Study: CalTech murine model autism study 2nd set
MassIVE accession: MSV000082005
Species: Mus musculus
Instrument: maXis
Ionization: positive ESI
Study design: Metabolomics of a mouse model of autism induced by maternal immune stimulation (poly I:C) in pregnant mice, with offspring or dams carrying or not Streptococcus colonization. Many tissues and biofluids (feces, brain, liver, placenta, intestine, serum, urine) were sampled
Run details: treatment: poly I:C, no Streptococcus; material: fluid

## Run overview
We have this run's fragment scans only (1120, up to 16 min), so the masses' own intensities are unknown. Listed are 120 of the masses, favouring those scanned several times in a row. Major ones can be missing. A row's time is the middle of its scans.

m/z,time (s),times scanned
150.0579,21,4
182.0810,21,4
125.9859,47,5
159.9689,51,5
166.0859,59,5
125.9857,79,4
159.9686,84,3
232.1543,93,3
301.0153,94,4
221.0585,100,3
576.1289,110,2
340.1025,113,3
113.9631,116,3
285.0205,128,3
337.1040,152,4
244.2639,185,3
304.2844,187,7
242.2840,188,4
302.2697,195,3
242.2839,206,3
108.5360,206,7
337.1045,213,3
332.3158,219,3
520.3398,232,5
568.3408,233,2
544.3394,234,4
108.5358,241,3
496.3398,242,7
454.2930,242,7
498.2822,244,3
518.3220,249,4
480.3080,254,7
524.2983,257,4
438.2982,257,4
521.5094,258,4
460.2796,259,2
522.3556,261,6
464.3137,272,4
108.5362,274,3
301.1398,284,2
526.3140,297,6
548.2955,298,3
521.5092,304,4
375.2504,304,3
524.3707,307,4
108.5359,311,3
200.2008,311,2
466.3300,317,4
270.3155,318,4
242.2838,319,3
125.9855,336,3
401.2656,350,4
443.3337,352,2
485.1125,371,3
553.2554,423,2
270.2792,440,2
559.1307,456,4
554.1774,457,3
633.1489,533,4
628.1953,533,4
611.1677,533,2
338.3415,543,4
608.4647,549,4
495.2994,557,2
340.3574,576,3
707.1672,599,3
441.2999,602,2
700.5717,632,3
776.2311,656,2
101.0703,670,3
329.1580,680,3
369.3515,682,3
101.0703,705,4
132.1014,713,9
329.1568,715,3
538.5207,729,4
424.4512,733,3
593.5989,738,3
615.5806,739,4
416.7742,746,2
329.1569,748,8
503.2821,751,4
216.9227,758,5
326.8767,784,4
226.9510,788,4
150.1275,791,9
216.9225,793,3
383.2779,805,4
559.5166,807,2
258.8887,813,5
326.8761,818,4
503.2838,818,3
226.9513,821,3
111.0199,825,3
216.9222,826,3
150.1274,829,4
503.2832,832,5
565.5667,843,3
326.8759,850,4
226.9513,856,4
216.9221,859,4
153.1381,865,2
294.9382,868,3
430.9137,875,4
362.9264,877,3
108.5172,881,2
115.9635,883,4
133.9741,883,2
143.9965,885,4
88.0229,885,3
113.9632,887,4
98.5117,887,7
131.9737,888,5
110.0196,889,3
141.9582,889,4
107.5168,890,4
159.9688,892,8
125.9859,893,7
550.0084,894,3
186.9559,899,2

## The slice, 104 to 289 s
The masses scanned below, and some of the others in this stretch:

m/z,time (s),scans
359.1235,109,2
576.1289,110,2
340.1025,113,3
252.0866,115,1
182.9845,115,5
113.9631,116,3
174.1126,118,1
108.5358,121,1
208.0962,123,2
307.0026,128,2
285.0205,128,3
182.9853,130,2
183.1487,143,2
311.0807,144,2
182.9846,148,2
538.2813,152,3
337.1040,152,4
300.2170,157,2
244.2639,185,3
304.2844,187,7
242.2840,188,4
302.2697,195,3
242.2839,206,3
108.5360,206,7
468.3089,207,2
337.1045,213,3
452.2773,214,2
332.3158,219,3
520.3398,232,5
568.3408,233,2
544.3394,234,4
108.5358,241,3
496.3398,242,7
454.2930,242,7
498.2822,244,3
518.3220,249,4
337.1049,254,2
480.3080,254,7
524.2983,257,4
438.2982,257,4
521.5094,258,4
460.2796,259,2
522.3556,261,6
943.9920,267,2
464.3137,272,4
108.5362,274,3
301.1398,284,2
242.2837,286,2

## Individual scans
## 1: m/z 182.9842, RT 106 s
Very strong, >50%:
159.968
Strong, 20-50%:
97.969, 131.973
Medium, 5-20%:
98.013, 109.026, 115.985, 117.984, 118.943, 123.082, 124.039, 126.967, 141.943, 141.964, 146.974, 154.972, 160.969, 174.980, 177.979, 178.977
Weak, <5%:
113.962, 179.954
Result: Reads as inorganic or metal-containing ion.

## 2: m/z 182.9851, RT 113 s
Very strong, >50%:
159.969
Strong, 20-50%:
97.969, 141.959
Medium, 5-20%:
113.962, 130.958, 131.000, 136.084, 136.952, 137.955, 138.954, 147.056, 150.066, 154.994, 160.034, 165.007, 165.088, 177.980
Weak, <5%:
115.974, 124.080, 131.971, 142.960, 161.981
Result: Reads as inorganic or metal-containing ion.

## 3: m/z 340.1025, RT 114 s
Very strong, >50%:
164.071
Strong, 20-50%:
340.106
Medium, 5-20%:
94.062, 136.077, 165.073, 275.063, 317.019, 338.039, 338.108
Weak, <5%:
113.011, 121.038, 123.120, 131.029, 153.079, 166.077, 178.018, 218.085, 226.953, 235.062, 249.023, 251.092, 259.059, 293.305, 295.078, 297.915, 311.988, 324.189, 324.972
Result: C15H18NO8+; most likely C15H17NO8 as [M+H]+. No structure assigned.
Fragment ions: 136.077 = C8H10NO+ | 164.071 = C9H10NO2+ | 340.106 = C15H18NO8+ (precursor)

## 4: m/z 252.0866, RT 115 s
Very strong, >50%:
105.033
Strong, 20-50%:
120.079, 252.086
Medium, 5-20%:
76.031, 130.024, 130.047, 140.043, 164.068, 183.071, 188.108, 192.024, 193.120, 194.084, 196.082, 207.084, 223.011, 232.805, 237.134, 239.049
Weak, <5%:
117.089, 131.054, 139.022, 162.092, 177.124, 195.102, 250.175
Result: Ion formula probably C12H14NO5+.
Fragment ions: 105.033 = C7H5O+ | 162.092 = C10H12NO+ | 252.086 = C12H14NO5+ (precursor)

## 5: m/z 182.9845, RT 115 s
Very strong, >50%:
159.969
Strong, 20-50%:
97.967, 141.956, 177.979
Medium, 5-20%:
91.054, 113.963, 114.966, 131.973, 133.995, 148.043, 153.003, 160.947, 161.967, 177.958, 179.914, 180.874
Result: Reads as inorganic or metal-containing ion.

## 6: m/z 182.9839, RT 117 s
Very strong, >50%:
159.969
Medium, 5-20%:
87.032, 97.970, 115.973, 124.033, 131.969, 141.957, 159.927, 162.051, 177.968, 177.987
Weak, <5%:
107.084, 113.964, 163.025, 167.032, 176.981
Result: Reads as inorganic or metal-containing ion.

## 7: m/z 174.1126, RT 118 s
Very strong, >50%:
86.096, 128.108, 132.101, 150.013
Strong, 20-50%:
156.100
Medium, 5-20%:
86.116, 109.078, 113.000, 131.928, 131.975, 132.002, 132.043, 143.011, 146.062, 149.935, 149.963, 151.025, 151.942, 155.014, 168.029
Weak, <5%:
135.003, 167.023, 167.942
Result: C8H16NO3+; most likely C8H15NO3 as [M+H]+. No structure assigned. Class: Carboxylic acids and derivatives. This scan alone may not settle the call.
Fragment ions: 86.096 = C5H12N+ | 128.108 = C7H14NO+ | 132.101 = C6H14NO2+
Possible structures for C8H15NO3 [M+H]+ (probability): N-acetyl-l-leucine, CC(=O)NC(CC(C)C)C(=O)O 0.10 | N-Acetyl-allo-isoleucine, CCC(C)C(NC(C)=O)C(=O)O 0.10 | N-acetyl-d-norleucine, CCCCC(NC(C)=O)C(=O)O 0.06 | none of these 0.74

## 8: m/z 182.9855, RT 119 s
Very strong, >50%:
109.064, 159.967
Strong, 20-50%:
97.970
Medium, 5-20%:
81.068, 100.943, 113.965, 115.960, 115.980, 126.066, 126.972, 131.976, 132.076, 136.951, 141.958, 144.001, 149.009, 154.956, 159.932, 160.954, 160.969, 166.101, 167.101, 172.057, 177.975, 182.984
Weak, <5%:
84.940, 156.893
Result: Reads as inorganic or metal-containing ion. This scan alone may not settle the call.

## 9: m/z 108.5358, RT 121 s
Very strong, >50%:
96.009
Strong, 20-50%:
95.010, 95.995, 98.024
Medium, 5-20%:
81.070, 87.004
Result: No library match. No formula scored well.

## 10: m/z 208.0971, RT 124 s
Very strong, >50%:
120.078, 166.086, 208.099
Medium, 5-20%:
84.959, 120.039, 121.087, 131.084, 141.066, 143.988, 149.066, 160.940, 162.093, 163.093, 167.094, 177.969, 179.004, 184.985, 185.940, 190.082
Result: Ion formula C11H14NO3+; adduct and structure open. This scan alone may not settle the call.

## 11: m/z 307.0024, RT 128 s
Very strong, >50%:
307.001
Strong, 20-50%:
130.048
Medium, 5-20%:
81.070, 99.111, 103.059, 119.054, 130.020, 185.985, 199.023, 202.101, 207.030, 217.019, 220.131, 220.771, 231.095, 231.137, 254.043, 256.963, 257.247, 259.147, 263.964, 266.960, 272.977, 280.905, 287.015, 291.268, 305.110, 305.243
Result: Ion formula probably C10H9ClN4NaO2S+. Another ion of the same compound would help confirm this.

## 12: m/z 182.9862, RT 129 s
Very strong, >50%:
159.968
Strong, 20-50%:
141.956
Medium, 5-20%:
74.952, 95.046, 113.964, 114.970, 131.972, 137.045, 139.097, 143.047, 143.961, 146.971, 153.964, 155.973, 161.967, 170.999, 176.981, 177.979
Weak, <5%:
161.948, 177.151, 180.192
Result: Reads as inorganic or metal-containing ion.

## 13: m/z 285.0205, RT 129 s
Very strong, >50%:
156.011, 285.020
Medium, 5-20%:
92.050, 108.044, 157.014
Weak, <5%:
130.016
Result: Tentatively Sulfachloropyridazine, Nc1ccc(S(=O)(=O)Nc2ccc(Cl)nn2)cc1 (C10H9ClN4O2S, [M+H]+). Class: Benzene and substituted derivatives.
Fragment ions: 92.050 = C6H6N+ | 108.044 = C6H6NO+ | 156.011 = C6H6NO2S+ | 285.020 = C10H10ClN4O2S+ (precursor)
Possible structures for C10H9ClN4O2S [M+H]+ (probability): Sulfachloropyridazine, Nc1ccc(S(=O)(=O)Nc2ccc(Cl)nn2)cc1 0.64 | Sulfaclozine, Nc1ccc(S(=O)(=O)Nc2cncc(Cl)n2)cc1 0.04 | none of these 0.32

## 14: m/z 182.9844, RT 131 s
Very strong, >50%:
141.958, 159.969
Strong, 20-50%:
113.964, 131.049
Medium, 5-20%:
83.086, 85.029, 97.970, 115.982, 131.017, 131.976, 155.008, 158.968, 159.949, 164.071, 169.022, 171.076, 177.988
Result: Reads as inorganic or metal-containing ion.

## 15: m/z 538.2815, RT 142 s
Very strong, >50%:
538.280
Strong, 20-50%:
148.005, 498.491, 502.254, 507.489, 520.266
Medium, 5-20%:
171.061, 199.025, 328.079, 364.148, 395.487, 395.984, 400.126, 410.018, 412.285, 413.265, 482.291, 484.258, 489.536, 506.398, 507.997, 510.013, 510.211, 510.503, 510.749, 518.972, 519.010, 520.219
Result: C26H45NNaO7S+; most likely C26H45NO7S as [M+Na]+. No structure assigned.

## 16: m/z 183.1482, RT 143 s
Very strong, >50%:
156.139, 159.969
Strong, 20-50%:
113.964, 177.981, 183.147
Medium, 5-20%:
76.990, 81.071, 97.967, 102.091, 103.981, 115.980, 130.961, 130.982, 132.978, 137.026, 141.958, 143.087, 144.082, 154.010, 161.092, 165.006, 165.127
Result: Ion formula C10H19N2O+; adduct and structure open. This scan alone may not settle the call. Much of the strong signal is not assigned to this ion.

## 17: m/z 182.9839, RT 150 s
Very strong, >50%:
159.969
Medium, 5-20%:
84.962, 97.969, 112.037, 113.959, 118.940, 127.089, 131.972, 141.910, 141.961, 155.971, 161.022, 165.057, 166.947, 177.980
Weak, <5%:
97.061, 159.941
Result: Reads as inorganic or metal-containing ion.

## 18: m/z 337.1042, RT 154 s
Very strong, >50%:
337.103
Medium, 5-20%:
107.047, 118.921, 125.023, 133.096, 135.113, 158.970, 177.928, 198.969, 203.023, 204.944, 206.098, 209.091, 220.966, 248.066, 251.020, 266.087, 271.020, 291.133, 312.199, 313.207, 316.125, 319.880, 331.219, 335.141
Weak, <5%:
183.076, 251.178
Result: Ion formula probably C18H18NaO5+. Another ion of the same compound would help confirm this.

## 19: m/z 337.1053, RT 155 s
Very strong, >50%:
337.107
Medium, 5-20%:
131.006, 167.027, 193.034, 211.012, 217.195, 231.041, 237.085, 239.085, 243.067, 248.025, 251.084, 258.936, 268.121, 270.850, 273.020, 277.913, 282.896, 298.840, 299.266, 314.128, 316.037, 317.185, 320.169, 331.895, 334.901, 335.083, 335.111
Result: Ion formula probably C18H18NaO5+. Another ion of the same compound would help confirm this.

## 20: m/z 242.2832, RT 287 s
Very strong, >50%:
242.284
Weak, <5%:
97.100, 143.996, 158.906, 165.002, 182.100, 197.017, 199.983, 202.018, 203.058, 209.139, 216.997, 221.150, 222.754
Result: Ion formula probably C16H36N+. This scan alone may not settle the call.

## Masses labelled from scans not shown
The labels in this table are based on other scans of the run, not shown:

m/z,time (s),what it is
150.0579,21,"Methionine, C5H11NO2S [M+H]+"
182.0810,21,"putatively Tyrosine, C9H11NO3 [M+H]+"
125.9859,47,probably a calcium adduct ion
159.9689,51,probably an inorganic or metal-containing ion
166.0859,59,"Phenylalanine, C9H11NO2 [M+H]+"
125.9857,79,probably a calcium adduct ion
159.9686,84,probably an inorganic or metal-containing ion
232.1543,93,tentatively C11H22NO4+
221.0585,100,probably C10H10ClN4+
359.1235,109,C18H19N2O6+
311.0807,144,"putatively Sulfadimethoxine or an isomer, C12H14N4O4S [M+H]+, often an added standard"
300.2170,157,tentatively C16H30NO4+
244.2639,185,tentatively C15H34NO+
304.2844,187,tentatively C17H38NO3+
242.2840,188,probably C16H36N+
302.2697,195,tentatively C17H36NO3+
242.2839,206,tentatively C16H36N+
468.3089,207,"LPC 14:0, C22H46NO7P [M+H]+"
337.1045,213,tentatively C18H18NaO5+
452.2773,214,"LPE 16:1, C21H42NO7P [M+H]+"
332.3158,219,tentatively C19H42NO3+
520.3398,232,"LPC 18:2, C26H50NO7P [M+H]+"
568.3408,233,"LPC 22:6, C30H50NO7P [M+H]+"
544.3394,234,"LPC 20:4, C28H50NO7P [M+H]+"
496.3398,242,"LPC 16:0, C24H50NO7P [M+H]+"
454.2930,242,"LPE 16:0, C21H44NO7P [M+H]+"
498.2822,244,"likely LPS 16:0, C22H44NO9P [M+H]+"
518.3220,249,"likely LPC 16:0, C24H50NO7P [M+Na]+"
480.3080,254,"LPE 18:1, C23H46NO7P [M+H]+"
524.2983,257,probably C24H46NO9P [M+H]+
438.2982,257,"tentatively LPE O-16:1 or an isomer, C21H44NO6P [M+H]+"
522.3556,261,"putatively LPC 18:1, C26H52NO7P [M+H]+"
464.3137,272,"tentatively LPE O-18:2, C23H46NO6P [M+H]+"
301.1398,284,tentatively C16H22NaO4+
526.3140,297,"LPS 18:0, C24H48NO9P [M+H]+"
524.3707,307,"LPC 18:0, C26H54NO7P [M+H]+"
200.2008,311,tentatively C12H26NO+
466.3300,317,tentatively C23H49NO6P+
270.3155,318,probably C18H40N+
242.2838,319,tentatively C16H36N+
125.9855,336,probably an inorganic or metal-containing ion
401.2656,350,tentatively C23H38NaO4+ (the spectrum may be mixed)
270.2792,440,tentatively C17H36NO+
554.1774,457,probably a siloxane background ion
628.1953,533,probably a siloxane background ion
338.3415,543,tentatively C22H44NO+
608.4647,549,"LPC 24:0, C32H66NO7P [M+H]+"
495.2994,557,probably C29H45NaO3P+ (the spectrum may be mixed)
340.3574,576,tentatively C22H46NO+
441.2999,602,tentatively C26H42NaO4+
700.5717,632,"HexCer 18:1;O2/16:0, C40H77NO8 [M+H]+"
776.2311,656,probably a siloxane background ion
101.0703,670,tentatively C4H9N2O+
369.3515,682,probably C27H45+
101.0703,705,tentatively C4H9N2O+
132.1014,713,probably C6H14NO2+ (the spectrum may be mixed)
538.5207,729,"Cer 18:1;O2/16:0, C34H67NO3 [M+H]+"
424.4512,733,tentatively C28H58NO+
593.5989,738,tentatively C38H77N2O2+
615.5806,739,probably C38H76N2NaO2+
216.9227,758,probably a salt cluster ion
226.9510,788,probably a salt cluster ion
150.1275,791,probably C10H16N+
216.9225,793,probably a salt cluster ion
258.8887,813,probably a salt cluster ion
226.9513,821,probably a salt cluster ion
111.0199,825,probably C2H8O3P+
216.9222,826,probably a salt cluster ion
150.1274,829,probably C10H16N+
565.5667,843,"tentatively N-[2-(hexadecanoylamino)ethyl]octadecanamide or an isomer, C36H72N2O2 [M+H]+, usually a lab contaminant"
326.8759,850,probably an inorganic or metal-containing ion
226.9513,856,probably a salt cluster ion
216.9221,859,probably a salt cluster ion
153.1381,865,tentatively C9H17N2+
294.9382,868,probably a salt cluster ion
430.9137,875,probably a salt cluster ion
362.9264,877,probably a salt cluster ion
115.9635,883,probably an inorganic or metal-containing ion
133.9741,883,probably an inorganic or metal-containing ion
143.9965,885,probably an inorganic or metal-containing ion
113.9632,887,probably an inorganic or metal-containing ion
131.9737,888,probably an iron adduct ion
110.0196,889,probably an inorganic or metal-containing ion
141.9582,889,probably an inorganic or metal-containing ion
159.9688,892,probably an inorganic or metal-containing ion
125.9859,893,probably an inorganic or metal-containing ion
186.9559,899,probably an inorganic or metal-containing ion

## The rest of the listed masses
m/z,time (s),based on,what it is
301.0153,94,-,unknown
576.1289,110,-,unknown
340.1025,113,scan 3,probably C15H17NO8 [M+H]+
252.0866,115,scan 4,tentatively C12H14NO5+
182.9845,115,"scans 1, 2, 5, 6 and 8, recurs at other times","probably an inorganic or metal-containing ion (perhaps background, or a peak's tail)"
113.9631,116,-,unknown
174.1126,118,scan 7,probably C8H15NO3 [M+H]+
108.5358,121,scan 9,unknown
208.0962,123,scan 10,probably C11H14NO3+
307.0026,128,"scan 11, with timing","probably [M+Na]+ of the molecule that gives 285.0205 (tentatively Sulfachloropyridazine), often an added standard"
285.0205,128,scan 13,"tentatively Sulfachloropyridazine, C10H9ClN4O2S [M+H]+, often an added standard"
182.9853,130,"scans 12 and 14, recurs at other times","probably an inorganic or metal-containing ion (perhaps background, or a peak's tail)"
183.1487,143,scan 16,probably C10H19N2O+ (the spectrum may be mixed)
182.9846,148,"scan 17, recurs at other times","probably an inorganic or metal-containing ion (perhaps background, or a peak's tail)"
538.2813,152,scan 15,probably C26H45NO7S [M+Na]+
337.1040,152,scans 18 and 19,tentatively C18H18NaO5+
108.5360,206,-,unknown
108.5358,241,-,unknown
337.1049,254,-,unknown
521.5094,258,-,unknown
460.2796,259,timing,probably [M+Na]+ of the molecule that gives 438.2982 (tentatively LPE O-16:1 or an isomer)
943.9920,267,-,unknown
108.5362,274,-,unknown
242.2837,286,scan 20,tentatively C16H36N+
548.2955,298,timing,probably [M+Na]+ of the molecule that gives 526.3140 (LPS 18:0)
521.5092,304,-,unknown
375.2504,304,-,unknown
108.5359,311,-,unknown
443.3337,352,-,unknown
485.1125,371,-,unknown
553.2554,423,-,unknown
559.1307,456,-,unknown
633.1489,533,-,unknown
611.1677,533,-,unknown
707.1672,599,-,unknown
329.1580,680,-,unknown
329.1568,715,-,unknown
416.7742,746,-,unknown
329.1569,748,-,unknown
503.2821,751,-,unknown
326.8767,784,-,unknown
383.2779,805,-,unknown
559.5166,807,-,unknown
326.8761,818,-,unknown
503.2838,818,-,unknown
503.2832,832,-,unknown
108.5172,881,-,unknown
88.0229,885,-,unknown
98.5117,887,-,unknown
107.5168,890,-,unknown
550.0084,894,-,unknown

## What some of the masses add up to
- At 128 s, 2 masses probably come from one molecule, tentatively Sulfachloropyridazine (C10H9ClN4O2S), often an added standard: 285.0205 [M+H]+ and 307.0026 [M+Na]+.
- At 257 s, 2 masses probably come from one molecule, tentatively LPE O-16:1 or an isomer (C21H44NO6P): 438.2982 [M+H]+ and 460.2796 [M+Na]+.
- At 297 s, 2 masses probably come from one molecule, LPS 18:0 (C24H48NO9P): 526.3140 [M+H]+ and 548.2955 [M+Na]+.